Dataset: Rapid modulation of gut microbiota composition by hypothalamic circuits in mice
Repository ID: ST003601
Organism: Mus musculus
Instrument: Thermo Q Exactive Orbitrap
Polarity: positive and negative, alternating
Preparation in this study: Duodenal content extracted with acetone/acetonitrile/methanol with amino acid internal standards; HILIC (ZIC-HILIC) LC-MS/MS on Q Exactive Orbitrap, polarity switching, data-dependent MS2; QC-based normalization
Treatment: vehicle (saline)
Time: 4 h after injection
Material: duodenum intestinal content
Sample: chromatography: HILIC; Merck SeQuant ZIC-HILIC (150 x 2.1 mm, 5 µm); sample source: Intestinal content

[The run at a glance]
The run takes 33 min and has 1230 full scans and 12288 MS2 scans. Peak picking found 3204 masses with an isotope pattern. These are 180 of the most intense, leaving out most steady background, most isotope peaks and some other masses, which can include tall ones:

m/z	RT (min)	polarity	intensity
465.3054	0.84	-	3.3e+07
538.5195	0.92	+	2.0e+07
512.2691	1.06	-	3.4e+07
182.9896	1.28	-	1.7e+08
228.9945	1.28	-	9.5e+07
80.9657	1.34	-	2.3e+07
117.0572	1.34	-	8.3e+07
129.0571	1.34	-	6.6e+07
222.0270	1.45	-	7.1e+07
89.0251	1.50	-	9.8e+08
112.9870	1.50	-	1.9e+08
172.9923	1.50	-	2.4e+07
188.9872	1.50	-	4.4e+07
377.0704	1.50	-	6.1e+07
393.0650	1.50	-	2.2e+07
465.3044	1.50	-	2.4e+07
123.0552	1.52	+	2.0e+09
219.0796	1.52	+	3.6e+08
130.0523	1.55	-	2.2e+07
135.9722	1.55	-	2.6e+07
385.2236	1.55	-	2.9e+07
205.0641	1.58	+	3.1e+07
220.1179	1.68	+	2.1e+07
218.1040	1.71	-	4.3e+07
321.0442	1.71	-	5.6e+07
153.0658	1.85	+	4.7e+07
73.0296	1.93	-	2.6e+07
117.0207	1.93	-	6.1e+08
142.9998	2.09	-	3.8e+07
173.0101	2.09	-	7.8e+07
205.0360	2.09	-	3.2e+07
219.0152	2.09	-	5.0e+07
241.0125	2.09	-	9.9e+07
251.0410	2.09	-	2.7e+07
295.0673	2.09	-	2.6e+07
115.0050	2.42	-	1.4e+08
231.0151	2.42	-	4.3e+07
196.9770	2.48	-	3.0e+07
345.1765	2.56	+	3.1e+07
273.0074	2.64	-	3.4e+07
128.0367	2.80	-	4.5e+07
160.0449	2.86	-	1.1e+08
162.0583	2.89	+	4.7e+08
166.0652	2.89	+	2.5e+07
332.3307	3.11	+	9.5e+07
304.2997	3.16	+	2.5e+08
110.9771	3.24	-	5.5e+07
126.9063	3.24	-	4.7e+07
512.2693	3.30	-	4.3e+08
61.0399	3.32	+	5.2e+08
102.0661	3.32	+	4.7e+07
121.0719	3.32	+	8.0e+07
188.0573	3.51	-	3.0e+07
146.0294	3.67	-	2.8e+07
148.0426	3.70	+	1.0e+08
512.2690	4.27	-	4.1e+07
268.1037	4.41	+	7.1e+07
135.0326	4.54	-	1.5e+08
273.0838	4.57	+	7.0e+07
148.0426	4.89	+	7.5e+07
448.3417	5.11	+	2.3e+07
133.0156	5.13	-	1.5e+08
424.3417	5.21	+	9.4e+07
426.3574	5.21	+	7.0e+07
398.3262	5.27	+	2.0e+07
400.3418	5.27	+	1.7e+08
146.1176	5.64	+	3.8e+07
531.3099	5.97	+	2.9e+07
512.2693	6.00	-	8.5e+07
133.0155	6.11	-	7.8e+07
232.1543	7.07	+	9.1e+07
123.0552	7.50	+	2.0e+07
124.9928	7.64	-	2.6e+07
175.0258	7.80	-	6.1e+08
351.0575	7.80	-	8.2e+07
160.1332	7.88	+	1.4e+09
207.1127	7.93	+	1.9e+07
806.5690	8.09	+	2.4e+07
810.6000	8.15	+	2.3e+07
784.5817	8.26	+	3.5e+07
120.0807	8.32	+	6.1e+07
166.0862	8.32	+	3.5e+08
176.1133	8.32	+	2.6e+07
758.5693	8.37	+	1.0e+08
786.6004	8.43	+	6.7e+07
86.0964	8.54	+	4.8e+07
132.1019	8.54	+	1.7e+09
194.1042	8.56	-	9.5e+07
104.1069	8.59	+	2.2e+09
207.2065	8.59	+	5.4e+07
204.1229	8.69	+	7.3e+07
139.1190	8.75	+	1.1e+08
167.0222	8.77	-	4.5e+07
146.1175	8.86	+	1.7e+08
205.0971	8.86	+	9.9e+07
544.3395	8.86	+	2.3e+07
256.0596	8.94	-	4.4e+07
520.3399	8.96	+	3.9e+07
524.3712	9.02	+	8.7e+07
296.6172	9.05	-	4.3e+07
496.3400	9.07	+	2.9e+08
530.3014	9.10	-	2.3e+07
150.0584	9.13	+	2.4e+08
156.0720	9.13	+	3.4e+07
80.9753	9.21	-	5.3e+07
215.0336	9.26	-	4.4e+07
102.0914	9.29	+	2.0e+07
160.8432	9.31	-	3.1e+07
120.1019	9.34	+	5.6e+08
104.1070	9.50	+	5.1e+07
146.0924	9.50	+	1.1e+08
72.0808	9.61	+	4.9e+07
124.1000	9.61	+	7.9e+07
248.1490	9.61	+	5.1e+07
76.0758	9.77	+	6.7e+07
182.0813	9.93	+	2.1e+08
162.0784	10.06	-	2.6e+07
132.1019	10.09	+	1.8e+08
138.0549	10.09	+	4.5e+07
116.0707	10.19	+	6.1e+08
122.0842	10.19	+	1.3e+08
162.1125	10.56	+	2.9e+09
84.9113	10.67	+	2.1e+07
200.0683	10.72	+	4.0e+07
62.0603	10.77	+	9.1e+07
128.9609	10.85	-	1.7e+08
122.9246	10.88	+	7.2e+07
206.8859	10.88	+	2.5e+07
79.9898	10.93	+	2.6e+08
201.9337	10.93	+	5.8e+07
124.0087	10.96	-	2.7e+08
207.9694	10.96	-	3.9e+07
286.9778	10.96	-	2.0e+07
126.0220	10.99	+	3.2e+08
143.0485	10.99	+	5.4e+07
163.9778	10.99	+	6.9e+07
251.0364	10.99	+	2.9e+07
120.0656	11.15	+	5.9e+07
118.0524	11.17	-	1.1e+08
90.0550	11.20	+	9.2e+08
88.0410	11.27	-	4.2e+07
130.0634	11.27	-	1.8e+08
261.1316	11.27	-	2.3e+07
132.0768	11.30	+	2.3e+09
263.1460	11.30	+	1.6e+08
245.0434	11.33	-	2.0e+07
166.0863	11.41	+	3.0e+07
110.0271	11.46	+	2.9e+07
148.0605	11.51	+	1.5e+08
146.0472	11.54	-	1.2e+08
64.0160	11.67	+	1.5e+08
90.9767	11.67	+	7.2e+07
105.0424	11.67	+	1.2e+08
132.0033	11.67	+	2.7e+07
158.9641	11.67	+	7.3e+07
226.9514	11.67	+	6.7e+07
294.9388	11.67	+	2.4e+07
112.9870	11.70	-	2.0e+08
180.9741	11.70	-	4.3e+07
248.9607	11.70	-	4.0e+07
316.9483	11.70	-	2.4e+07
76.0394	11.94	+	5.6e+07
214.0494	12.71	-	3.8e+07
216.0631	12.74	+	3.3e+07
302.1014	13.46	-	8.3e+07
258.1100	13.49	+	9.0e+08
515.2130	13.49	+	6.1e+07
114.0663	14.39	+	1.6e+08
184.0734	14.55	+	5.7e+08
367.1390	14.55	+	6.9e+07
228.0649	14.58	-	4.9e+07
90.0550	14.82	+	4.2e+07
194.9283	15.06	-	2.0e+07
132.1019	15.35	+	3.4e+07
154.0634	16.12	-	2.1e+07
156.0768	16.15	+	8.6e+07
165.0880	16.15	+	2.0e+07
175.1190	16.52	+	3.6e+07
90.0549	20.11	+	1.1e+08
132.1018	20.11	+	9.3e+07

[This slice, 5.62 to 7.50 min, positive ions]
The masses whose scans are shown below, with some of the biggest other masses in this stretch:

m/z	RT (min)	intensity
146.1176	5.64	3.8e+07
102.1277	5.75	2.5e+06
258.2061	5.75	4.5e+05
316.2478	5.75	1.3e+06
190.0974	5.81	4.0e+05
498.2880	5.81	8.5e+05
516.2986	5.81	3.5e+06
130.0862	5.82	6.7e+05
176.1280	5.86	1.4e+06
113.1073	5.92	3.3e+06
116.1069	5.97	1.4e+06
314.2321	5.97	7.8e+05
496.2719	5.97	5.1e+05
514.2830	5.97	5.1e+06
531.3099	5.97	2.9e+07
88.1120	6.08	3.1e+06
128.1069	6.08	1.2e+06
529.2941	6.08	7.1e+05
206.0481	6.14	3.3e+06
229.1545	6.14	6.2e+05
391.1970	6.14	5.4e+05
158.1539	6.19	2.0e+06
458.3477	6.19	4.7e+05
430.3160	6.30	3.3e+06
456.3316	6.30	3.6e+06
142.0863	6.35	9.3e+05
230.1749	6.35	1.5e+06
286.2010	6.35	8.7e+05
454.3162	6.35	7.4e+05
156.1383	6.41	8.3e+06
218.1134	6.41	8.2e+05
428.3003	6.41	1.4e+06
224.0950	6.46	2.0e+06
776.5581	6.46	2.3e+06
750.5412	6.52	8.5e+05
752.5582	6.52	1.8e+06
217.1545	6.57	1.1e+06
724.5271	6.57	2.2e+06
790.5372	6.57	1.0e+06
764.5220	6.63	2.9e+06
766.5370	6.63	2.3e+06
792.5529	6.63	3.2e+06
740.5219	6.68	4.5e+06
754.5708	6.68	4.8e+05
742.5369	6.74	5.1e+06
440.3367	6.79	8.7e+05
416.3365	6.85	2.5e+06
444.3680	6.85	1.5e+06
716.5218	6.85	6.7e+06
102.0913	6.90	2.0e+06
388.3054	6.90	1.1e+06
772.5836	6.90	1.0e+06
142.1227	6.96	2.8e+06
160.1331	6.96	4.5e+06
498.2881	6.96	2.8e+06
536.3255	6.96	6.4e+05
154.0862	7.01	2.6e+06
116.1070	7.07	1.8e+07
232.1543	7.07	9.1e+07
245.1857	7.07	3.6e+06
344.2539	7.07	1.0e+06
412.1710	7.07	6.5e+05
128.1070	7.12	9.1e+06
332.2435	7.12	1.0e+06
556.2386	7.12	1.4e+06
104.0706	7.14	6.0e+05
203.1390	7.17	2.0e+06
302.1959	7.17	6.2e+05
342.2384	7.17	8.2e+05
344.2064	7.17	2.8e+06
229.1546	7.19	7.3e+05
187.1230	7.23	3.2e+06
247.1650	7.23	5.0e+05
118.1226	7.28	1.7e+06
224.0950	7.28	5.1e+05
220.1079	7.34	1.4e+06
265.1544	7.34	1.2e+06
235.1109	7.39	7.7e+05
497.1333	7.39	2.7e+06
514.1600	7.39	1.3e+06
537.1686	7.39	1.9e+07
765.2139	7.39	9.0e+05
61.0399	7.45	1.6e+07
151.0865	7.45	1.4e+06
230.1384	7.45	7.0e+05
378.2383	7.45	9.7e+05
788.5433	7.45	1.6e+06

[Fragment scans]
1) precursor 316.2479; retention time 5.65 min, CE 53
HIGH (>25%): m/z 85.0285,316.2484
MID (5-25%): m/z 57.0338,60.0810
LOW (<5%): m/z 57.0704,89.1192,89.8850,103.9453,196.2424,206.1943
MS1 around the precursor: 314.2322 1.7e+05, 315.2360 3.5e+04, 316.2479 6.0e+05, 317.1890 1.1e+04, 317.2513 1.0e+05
Assigned product ions: 85.0285 C4H5O2+, 60.0810 C3H10N+, 57.0338 C3H5O+. Composition C17H34NO4+; not identified further.

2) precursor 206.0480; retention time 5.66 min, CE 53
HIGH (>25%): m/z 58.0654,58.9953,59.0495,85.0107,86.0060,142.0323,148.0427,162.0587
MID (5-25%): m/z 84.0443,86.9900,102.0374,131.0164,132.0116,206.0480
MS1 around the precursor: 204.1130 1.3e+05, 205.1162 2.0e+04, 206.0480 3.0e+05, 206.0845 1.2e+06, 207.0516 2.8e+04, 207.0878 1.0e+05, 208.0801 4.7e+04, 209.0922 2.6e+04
Fragment formulas: 148.0427 C5H10NO2S+, 142.0323 C6H8NOS+, 58.9953 C2H3S+. C7H12NO4S+; most likely C7H11NO4S as [M+H]+. No structure assigned.
Structure candidates for C7H11NO4S [M+H]+, most likely first: CC(C(=O)O)C1NC(C(=O)O)CS1 (in silico), p=12% | not listed, p=88%

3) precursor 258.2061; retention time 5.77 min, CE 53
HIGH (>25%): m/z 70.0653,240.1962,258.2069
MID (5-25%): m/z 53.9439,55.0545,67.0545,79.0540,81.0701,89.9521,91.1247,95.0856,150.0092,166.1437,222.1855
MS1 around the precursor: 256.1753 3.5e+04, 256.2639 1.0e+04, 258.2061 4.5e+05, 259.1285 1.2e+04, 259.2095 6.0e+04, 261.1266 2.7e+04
Fragment formulas: 240.1962 C14H26NO2+, 70.0653 C4H8N+. C14H28NO3+; most likely C14H27NO3 as [M+H]+. No structure assigned.
Structure candidates for C14H27NO3 [M+H]+, most likely first: CC1NC(CCCCCCCC(=O)O)CCC1O, p=46% | not listed, p=54%

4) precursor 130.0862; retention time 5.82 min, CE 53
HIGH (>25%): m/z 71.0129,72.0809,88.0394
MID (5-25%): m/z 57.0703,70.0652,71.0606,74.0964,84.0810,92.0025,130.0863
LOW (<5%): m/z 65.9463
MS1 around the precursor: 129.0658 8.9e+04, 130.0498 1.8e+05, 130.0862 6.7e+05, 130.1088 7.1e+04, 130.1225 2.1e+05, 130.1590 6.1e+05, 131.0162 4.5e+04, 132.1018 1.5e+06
Losses from the precursor: C3H6 to 88.0394, C3H9N to 71.0129. Fragments: 88.0394 C3H6NO2+, 84.0810 C5H10N+, 72.0809 C4H10N+, 71.0129 C3H3O2+, 70.0652 C4H8N+, 57.0703 C4H9+. C6H12NO2+; most likely C6H11NO2 as [M+H]+. No structure assigned. The spectrum may be mixed.

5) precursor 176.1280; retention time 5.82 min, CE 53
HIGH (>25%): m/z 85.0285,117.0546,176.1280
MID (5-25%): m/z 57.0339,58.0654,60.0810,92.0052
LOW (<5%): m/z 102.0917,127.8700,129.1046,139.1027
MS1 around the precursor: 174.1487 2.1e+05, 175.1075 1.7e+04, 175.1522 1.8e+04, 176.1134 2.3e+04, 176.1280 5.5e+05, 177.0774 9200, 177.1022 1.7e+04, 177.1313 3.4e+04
Assigned ions: 117.0546 C5H9O3+, 85.0285 C4H5O2+, 60.0810 C3H10N+. C8H18NO3+; most likely C8H18NO3 as [M]+. No structure assigned.
Structure candidates for C8H18NO3 [M]+, most likely first: [(2R)-2-hydroxy-4-methoxy-4-oxobutyl]-trimethylazanium, COC(=O)CC(O)C[N+](C)(C)C, p=49% | not listed, p=51%

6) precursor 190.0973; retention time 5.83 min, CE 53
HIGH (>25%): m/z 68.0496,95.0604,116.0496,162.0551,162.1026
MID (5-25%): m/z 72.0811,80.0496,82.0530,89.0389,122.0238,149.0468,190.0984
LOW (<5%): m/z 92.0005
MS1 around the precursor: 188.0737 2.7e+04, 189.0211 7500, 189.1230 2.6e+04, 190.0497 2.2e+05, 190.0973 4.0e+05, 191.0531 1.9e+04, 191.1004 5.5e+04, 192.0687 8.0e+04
Assigned product ions: 162.1026 C9H12N3+, 95.0604 C5H7N2+, 68.0496 C4H6N+. Composition C10H12N3O+; not identified further.
Structure candidates for C10H11N3O [M+H]+, most likely first: O=Cc1cccn1CCc1cnc[nH]1 (in silico), p=14% | O=Cc1ccn(CCc2cnc[nH]2)c1 (in silico), p=4% | not listed, p=82%

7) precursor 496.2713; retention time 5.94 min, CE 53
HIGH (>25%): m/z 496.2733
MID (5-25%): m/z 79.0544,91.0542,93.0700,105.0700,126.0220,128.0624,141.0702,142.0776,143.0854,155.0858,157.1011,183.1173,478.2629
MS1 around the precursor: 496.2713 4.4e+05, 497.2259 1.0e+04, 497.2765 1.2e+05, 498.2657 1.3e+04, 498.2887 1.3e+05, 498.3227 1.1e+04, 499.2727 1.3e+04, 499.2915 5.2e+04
Assigned product ions: 126.0220 C2H8NO3S+, 105.0700 C8H9+, 91.0542 C7H7+. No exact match. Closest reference: Taurodeoxycholic acid, CC(CCC(=O)NCCS(=O)(=O)O)C1CCC2C3CCC4CC(O)CCC4(C)C3CC(O)C12C ([M+H]+ 500.3040), shifted by -4.0313 (-H4). Ion C26H42NO6S+, neutral C26H41NO6S. The scaffold is a hypothesis.

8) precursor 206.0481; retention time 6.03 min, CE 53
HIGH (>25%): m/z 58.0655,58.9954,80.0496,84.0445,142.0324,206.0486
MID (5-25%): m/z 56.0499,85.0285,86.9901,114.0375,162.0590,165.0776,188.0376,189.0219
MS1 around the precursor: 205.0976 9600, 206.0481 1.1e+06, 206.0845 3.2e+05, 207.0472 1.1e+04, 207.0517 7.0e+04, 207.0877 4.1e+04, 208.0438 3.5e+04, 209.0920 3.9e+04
C7H12NO4S+; most likely C7H11NO4S as [M+H]+. No structure assigned. Class: Carboxylic acids and derivatives.
Structure candidates for C7H11NO4S [M+H]+, most likely first: 4-[[(1R)-1-carboxy-2-sulfanylethyl]amino]but-2-enoic acid, O=C(O)C=CCNC(CS)C(=O)O, p=17% | O=C(O)CCC1NC(C(=O)O)CS1 (in silico), p=13% | 4-[(2R)-2-amino-2-carboxyethyl]sulfanylbut-2-enoic acid, NC(CSCC=CC(=O)O)C(=O)O, p=4% | not listed, p=66%

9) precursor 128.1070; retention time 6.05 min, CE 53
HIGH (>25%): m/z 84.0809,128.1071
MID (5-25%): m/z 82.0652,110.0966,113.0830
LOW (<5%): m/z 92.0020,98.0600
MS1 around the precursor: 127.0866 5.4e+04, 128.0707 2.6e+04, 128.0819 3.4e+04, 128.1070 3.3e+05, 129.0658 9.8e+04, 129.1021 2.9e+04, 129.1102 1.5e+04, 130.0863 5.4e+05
Peaks explained: 110.0966 C7H12N+, 98.0600 C5H8NO+, 84.0809 C5H10N+, 82.0652 C5H8N+. Composition C7H14NO+; not identified further.

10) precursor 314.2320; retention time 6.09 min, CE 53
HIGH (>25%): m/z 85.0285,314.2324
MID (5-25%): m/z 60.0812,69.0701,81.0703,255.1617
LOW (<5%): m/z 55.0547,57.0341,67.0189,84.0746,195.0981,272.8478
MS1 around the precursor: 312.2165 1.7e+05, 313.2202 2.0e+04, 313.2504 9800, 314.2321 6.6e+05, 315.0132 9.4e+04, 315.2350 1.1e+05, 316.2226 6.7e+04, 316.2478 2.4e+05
Peaks explained: 85.0285 C4H5O2+, 60.0812 C3H10N+. Composition C17H32NO4+; not identified further.

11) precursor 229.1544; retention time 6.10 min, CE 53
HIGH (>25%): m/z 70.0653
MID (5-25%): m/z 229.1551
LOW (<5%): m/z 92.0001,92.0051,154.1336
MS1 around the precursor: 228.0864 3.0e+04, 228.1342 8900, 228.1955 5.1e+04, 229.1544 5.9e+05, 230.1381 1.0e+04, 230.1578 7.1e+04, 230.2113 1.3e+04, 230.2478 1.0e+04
Best ion formula, uncertain: C11H21N2O3+.

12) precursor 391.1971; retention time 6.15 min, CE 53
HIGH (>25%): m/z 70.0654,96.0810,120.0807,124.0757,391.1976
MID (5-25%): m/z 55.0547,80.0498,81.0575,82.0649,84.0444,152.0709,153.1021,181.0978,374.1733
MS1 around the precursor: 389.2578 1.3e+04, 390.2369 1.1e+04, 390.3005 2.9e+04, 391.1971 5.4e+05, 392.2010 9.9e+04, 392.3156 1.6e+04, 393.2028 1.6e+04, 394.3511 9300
Fragment formulas: 124.0757 C7H10NO+, 96.0810 C6H10N+. C19H27N4O5+; most likely C19H26N4O5 as [M+H]+. No structure assigned.

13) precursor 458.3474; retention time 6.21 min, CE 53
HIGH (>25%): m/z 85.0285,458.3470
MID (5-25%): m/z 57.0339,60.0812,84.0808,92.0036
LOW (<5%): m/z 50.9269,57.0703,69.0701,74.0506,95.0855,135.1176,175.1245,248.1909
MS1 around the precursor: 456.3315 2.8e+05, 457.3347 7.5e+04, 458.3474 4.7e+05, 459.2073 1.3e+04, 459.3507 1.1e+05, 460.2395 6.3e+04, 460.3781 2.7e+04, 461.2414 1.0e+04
Assigned ions: 85.0285 C4H5O2+, 84.0808 C5H10N+, 60.0812 C3H10N+. acylcarnitine; CAR 18:1;O2; C25H47NO6; [M+H]+.

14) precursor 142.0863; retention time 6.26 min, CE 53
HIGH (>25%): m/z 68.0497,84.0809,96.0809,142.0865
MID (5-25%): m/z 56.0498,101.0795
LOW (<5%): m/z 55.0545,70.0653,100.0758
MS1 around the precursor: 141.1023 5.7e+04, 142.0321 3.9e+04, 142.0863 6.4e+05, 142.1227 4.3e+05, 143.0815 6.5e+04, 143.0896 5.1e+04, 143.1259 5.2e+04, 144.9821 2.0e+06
Fragment formulas: 96.0809 C6H10N+, 84.0809 C5H10N+, 68.0497 C4H6N+, 56.0498 C3H6N+. Composition C7H12NO2+; not identified further.

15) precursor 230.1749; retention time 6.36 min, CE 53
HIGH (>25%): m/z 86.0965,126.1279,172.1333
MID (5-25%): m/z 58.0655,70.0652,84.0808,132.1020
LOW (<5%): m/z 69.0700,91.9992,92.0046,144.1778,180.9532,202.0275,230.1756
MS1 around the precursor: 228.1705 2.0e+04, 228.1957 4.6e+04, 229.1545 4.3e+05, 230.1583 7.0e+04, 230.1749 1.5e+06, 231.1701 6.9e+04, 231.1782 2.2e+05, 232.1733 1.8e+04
Assigned ions: 172.1333 C9H18NO2+, 126.1279 C8H16N+, 86.0965 C5H12N+, 84.0808 C5H10N+, 70.0652 C4H8N+, 58.0655 C3H8N+. C12H24NO3+; most likely C12H23NO3 as [M+H]+. No structure assigned.
Structure candidates for C12H23NO3 [M+H]+, most likely first: 4-methyl-2-[(2-methyl-4-oxopentan-2-yl)amino]pentanoic acid, CC(=O)CC(C)(C)NC(CC(C)C)C(=O)O, p=8% | CCC(C)C(NC(C)(C)CC(C)=O)C(=O)O (in silico), p=5% | not listed, p=87%

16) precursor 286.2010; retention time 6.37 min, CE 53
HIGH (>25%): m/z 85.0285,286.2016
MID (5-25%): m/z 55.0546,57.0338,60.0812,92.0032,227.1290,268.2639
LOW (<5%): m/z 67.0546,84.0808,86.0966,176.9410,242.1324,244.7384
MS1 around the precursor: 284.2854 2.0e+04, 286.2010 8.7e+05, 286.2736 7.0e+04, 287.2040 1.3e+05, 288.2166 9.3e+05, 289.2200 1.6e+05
Fragment formulas: 85.0285 C4H5O2+, 55.0546 C4H7+. CAR 8:1, C15H27NO4, [M+H]+; acylcarnitine by its class-specific fragments.

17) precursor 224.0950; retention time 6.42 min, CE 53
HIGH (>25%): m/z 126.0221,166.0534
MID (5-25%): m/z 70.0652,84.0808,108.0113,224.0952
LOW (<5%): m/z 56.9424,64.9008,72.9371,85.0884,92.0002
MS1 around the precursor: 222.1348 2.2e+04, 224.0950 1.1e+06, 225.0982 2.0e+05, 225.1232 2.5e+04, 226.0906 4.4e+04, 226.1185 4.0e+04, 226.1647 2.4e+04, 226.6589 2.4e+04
Level 4: C8H18NO4S+.

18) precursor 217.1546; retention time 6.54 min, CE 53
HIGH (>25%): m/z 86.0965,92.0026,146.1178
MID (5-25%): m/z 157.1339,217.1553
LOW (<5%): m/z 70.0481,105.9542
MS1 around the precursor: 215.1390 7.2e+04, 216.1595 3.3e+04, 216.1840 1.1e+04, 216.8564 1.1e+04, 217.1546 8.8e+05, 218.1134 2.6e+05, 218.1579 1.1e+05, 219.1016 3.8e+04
Peaks explained: 157.1339 C8H17N2O+, 146.1178 C7H16NO2+, 86.0965 C5H12N+. C10H21N2O3+; most likely C10H20N2O3 as [M+H]+. No structure assigned. Class: Carboxylic acids and derivatives.

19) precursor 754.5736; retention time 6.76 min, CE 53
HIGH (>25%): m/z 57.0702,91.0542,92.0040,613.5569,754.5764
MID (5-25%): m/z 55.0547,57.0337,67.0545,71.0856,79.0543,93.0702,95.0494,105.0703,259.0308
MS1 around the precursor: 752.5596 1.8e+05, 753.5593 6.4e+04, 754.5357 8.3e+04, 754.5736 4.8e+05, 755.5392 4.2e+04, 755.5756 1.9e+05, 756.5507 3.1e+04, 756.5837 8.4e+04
Losses from the precursor: C2H8NO4P to 613.5569. Low-mass fragments fit 91.0542 C7H7+, 79.0543 C6H7+, 71.0856 C5H11+, 67.0545 C5H7+, 57.0702 C4H9+. Often a marker: 91.0542 (benzyl or tropylium); isomers are possible.

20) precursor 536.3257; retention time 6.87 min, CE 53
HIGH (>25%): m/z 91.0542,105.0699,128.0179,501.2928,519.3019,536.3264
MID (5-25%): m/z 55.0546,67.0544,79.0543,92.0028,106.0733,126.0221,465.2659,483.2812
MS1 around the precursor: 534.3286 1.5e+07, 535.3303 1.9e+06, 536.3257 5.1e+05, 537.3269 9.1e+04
Low-mass fragments fit 105.0699 C8H9+, 91.0542 C7H7+, 79.0543 C6H7+, 67.0544 C5H7+, 55.0546 C4H7+. Often a marker: 91.0542 (benzyl or tropylium); isomers are possible.

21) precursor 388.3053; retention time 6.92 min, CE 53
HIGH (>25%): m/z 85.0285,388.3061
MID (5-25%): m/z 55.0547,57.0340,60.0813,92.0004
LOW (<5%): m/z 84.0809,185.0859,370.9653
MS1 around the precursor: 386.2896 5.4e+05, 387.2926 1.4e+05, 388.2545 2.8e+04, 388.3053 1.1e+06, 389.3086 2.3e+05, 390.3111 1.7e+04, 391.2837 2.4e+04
Fragments: 85.0285 C4H5O2+, 55.0547 C4H7+. Level 3: CAR 14:0;O | C21H41NO5 | [M+H]+.

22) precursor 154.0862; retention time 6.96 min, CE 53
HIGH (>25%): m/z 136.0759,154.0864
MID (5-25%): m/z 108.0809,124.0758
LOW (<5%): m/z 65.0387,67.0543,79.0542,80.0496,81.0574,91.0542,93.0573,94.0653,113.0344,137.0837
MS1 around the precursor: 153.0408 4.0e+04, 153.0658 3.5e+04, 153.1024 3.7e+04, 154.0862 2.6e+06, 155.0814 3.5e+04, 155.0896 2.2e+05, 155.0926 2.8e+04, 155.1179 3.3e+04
Fragments: 136.0759 C8H10NO+, 108.0809 C7H10N+. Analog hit: 4-Aminophenylacetic acid | Nc1ccc(CC(=O)O)cc1 | [M+H]+ | delta +2.0157 | +H2. So [M+H]+ of C8H11NO2. The link is tentative.

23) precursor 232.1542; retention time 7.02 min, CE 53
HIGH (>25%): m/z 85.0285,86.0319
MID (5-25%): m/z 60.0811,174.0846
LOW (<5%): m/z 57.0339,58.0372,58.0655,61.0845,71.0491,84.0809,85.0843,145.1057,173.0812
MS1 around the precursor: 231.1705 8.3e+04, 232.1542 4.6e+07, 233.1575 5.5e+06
Peaks explained: 85.0285 C4H5O2+, 84.0809 C5H10N+, 71.0491 C4H7O+, 60.0811 C3H10N+, 57.0339 C3H5O+. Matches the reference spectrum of CAR 4:0: C11H21NO4, ion [M+H]+. Class: acylcarnitine.

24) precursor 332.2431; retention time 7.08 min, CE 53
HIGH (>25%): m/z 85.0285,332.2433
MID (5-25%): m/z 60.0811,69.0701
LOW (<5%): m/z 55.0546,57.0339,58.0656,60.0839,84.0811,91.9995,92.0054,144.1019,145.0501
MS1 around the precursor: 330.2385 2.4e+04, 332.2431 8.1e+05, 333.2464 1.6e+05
Peaks explained: 85.0285 C4H5O2+, 69.0701 C5H9+, 60.0811 C3H10N+, 57.0339 C3H5O+. Fragments are those of a acylcarnitine. Mass fits CAR 10:0;O, C17H33NO5, as [M+H]+.

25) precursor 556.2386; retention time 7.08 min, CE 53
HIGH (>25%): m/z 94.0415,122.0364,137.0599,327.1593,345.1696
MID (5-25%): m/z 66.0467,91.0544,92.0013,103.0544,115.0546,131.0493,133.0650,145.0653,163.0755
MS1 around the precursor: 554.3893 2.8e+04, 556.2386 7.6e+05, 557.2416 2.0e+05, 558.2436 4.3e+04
Fragments: 345.1696 C20H25O5+, 327.1593 C20H23O4+, 163.0755 C10H11O2+, 137.0599 C8H9O2+, 131.0493 C9H7O+, 103.0544 C8H7+. C26H38NO12+; most likely C26H34O12 as [M+NH4]+. No structure assigned.

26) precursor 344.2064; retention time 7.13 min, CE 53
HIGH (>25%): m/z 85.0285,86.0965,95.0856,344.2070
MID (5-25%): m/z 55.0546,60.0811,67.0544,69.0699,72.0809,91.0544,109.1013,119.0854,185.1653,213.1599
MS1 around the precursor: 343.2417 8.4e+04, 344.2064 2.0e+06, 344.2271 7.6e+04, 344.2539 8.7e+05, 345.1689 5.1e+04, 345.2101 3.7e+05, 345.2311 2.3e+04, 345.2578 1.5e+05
Fragment formulas: 95.0856 C7H11+, 85.0285 C4H5O2+. CAR 10:2;O2, C17H29NO6, [M+H]+; acylcarnitine by its class-specific fragments.

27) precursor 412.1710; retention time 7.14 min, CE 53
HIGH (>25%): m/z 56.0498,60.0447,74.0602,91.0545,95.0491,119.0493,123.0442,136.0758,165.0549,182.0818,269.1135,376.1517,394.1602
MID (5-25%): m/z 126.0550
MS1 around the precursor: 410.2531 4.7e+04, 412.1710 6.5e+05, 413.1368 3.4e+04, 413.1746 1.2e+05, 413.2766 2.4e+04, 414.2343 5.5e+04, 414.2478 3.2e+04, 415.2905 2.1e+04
Assigned product ions: 74.0602 C3H8NO+, 60.0447 C2H6NO+. C18H26N3O8+; most likely C18H25N3O8 as [M+H]+. No structure assigned. Class: Polypeptides.
Structure candidates for C18H25N3O8 [M+H]+, most likely first: CC(=O)NC(C(=O)NC(CO)C(=O)NC(Cc1ccc(O)cc1)C(=O)O)C(C)O (in silico), p=21% | not listed, p=79%

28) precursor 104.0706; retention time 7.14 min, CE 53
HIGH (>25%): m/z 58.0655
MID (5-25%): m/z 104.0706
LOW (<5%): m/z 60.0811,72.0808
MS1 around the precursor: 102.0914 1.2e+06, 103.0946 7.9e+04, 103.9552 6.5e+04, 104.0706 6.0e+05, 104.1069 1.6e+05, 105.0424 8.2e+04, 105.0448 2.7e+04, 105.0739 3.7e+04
Losses from the precursor: CH2O2 to 58.0655. C4H10NO2+; most likely C4H9NO2 as [M+H]+. No structure assigned. Class: Carboxylic acids and derivatives.
Structure candidates for C4H9NO2 [M+H]+, most likely first: Dimethylglycine, CN(C)CC(=O)O, p=27% | N-Ethylglycine, CCNCC(=O)O, p=6% | 2-aminobutyric acid, CCC(N)C(=O)O, p=4% | not listed, p=63%

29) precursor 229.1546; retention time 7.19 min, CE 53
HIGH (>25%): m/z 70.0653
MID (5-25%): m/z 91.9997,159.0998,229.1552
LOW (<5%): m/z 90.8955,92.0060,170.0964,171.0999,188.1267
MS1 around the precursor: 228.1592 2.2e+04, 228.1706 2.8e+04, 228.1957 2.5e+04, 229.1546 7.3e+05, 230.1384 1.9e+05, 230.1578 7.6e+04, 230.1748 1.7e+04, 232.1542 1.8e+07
Best ion formula, uncertain: C11H21N2O3+.

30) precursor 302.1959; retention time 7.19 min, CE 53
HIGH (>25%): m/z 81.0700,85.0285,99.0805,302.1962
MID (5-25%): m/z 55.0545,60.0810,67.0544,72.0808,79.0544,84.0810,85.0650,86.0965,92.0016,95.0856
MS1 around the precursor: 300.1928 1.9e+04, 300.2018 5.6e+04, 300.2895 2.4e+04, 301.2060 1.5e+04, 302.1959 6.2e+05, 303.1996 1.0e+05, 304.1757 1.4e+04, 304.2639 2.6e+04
Assigned ions: 99.0805 C6H11O+, 81.0700 C6H9+. C15H28NO5+; most likely C15H27NO5 as [M+H]+. No structure assigned.

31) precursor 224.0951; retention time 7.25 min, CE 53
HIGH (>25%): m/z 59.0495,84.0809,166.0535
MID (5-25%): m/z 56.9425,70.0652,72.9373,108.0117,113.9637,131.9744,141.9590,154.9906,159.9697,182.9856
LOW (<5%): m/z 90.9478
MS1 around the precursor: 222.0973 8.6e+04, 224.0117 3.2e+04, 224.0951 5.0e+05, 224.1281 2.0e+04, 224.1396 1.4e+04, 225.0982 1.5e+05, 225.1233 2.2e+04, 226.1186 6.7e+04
Low-mass fragments fit 84.0809 C5H10N+, 70.0652 C4H8N+, 59.0495 C3H7O+. Often a marker: 84.0809 (lysine or pipecolate immonium); isomers are possible.

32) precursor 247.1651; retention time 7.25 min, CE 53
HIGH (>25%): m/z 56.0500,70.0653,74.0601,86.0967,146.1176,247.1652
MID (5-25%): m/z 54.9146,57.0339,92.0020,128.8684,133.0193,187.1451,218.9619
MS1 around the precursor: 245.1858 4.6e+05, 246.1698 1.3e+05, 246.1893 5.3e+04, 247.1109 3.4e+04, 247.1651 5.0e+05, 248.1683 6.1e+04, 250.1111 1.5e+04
C11H23N2O4+; most likely C11H22N2O4 as [M+H]+. No structure assigned. Class: Carboxylic acids and derivatives.
Structure candidates for C11H22N2O4 [M+H]+, most likely first: COC(=O)C(CC(C)C)NC(=O)C(N)C(C)O (in silico), p=10% | CCC(C)C(NC(=O)C(N)C(C)O)C(=O)OC (in silico), p=3% | not listed, p=87%

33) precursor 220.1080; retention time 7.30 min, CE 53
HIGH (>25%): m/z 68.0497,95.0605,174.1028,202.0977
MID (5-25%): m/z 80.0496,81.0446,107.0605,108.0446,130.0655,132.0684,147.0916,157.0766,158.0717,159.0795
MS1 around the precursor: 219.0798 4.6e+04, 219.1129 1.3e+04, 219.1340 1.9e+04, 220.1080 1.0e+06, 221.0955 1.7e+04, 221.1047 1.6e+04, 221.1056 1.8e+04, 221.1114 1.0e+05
C11H14N3O2+; most likely C11H13N3O2 as [M+H]+. No structure assigned.
Structure candidates for C11H13N3O2 [M+H]+, most likely first: O=Cc1ccc(CO)n1CCc1c[nH]cn1 (in silico), p=15% | 2-(1H-imidazol-5-yl)-4-(1H-pyrrol-3-yl)butanoic acid, O=C(O)C(CCc1cc[nH]c1)c1cnc[nH]1, p=3% | not listed, p=82%

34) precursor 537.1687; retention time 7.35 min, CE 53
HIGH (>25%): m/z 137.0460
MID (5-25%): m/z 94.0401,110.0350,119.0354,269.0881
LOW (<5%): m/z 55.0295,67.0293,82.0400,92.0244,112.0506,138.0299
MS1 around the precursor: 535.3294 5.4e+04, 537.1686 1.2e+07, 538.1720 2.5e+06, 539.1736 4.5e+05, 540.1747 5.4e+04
Peaks explained: 269.0881 C10H13N4O5+, 137.0460 C5H5N4O+, 110.0350 C4H4N3O+. Composition C20H25N8O10+; not identified further. Class: Purine nucleosides.

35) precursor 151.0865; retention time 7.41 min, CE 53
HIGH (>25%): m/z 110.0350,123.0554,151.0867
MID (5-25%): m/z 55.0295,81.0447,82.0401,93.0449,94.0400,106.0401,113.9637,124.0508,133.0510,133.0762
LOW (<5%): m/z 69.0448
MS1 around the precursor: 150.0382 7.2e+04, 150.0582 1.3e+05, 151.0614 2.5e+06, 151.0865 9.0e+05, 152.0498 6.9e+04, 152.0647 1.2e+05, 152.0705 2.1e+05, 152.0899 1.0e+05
Losses from the precursor: C2H4 to 123.0554. Peaks explained: 123.0554 C6H7N2O+, 93.0449 C5H5N2+, 55.0295 C2H3N2+. Best ion formula, uncertain: C8H11N2O+. The spectrum may be mixed.

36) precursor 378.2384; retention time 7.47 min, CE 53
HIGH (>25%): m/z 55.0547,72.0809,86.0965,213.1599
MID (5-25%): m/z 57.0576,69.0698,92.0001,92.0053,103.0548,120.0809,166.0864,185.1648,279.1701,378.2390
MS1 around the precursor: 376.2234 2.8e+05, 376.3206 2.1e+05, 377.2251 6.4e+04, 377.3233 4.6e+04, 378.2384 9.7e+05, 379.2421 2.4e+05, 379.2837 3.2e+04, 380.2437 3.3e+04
Peaks explained: 86.0965 C5H12N+, 72.0809 C4H10N+. C20H32N3O4+; most likely C20H31N3O4 as [M+H]+. No structure assigned.
Structure candidates for C20H31N3O4 [M+H]+, most likely first: Ile-Val-Phe, CCC(C)C(N)C(=O)NC(C(=O)NC(Cc1ccccc1)C(=O)O)C(C)C, p=44% | Leu-Val-Phe, CC(C)CC(N)C(=O)NC(C(=O)NC(Cc1ccccc1)C(=O)O)C(C)C, p=4% | Val-Ile-Phe, CCC(C)C(NC(=O)C(N)C(C)C)C(=O)NC(Cc1ccccc1)C(=O)O, p=3% | not listed, p=49%

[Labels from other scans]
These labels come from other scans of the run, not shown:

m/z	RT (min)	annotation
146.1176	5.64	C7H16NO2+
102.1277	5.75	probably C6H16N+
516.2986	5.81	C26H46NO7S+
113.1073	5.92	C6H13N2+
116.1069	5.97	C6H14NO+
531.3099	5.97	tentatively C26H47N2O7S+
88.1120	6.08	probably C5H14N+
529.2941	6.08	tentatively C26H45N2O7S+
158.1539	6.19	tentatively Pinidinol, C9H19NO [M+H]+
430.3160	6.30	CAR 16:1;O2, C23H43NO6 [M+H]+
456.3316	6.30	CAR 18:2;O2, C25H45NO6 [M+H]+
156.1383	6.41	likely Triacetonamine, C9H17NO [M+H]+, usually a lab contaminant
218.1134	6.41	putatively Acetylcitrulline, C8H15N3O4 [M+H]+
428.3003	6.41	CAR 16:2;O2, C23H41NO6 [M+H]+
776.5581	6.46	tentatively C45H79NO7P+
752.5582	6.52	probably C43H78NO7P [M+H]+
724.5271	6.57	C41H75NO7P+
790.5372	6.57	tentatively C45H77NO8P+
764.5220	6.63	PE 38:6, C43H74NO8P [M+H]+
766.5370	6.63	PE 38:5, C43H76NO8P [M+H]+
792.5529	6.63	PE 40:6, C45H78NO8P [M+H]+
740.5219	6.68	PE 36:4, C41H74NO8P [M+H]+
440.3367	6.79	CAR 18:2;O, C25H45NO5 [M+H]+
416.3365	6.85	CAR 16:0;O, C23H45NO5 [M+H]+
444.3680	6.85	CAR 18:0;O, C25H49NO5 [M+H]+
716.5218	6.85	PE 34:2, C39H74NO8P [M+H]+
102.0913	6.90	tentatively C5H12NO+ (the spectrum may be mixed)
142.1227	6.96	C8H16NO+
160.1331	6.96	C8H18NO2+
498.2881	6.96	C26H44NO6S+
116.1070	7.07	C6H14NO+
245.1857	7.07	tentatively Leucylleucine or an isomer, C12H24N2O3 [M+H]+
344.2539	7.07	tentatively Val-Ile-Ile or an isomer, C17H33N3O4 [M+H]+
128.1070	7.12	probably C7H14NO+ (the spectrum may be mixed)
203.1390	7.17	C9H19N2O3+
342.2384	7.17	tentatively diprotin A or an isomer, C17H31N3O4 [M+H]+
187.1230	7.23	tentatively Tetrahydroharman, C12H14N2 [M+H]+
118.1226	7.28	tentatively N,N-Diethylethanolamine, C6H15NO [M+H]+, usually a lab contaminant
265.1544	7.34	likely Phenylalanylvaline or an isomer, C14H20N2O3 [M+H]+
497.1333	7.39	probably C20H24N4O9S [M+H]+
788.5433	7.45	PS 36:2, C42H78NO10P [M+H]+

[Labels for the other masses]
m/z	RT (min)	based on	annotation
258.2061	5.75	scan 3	probably C14H27NO3 [M+H]+
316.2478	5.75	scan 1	C17H34NO4+
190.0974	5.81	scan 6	C10H12N3O+
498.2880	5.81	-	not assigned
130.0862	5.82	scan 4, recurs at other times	probably C6H11NO2 [M+H]+ (the spectrum may be mixed) (perhaps background, or a peak's tail)
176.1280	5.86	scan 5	probably C8H18NO3 [M]+
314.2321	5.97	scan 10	C17H32NO4+
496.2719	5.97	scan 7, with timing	probably [M+H-H2O]+ of the molecule that gives 531.3099 (tentatively C26H43NO7S)
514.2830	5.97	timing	probably [M+H]+ of the molecule that gives 531.3099 (tentatively C26H43NO7S)
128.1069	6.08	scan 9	C7H14NO+
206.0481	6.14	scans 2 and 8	probably C7H11NO4S [M+H]+
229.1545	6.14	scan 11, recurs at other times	tentatively C11H21N2O3+ (perhaps background, or a peak's tail)
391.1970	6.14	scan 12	probably C19H26N4O5 [M+H]+
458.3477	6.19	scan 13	CAR 18:1;O2, C25H47NO6 [M+H]+
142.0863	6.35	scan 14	C7H12NO2+
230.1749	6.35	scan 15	probably C12H23NO3 [M+H]+
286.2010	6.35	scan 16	CAR 8:1, C15H27NO4 [M+H]+
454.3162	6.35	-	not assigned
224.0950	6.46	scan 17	C8H18NO4S+
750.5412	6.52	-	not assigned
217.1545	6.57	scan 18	probably C10H20N2O3 [M+H]+
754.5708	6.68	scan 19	not assigned
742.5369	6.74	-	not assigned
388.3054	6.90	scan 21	CAR 14:0;O, C21H41NO5 [M+H]+
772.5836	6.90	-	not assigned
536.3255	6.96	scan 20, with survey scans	probably an isotope peak of 533.3256
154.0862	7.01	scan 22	probably C8H11NO2 [M+H]+
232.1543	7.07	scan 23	putatively CAR 4:0, C11H21NO4 [M+H]+
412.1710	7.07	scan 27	probably C18H25N3O8 [M+H]+
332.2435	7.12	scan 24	CAR 10:0;O, C17H33NO5 [M+H]+
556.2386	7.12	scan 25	probably C26H34O12 [M+NH4]+
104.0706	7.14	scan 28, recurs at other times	probably C4H9NO2 [M+H]+ (perhaps background, or a peak's tail)
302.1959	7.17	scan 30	probably C15H27NO5 [M+H]+
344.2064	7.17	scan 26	CAR 10:2;O2, C17H29NO6 [M+H]+
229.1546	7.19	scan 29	tentatively C11H21N2O3+
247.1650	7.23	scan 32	probably C11H22N2O4 [M+H]+
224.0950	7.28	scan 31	not assigned
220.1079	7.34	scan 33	probably C11H13N3O2 [M+H]+
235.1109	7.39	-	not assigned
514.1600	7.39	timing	probably [M+NH4]+ of the molecule that gives 497.1333 (C20H24N4O9S)
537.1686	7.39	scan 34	C20H25N8O10+
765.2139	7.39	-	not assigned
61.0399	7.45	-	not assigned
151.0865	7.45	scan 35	tentatively C8H11N2O+ (the spectrum may be mixed)
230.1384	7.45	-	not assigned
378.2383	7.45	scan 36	probably C20H31N3O4 [M+H]+

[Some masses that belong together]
- At 5.97 min, 3 masses probably come from one molecule, C26H43NO7S: 531.3099 [M+NH4]+, 514.2830 [M+H]+ and 496.2719 [M+H-H2O]+.
- At 7.39 min, 2 masses probably come from one molecule, C20H24N4O9S: 497.1333 [M+H]+ and 514.1600 [M+NH4]+.